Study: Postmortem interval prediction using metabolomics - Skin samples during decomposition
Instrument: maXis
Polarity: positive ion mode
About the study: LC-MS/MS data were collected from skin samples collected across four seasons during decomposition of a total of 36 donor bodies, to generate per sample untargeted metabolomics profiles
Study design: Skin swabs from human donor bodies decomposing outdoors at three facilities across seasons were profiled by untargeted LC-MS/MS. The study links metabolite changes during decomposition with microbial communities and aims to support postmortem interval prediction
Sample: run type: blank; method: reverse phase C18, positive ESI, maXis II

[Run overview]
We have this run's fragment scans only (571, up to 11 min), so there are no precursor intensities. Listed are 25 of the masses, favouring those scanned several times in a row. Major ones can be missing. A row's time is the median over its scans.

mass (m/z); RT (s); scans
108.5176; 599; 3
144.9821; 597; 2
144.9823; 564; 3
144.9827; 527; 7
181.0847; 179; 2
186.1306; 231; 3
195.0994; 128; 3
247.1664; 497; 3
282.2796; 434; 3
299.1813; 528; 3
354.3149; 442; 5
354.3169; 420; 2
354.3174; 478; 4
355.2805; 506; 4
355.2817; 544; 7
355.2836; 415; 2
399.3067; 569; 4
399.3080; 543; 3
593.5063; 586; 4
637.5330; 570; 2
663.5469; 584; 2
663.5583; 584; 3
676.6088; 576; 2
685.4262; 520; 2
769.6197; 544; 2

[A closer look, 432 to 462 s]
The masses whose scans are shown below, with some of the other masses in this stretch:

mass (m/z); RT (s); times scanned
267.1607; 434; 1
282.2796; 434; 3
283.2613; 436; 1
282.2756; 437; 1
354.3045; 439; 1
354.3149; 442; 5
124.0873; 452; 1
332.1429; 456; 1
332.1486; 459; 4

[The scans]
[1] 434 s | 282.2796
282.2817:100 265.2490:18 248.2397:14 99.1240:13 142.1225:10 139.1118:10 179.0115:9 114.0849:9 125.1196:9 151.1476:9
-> Ion formula C18H36NO+; adduct and structure open. A better scan would help confirm this.

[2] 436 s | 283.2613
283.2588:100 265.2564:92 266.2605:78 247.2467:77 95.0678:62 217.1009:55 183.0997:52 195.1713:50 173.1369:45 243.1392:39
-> Tentative composition C18H35O2+. A better scan would help confirm this. Much of the strong signal is not assigned to this ion.

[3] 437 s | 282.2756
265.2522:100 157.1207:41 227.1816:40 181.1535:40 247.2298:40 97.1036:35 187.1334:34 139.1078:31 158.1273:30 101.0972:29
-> Ion formula C18H36NO+; adduct and structure open. A better scan would help confirm this.

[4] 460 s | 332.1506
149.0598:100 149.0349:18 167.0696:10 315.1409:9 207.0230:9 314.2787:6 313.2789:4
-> Ion formula C18H22NO5+; adduct and structure open. A better scan would help confirm this. Estimated probability 0.94.
Annotated peaks:
- 149.0598 C9H9O2+
- 167.0696 C9H11O3+

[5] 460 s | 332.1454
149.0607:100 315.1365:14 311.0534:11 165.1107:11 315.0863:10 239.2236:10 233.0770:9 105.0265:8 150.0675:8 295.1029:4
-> Ion formula C18H22NO5+; adduct and structure open. A better scan would help confirm this. Estimated probability 0.93.
Annotated peaks:
- 149.0607 C9H9O2+

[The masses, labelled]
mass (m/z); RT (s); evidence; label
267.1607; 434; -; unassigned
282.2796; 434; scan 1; probably C18H36NO+
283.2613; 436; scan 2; tentatively C18H35O2+ (the spectrum may be mixed)
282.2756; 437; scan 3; probably C18H36NO+
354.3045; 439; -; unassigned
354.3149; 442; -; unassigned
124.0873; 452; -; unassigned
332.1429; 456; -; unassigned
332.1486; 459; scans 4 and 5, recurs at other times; probably C18H22NO5+ (perhaps background, or a peak's tail)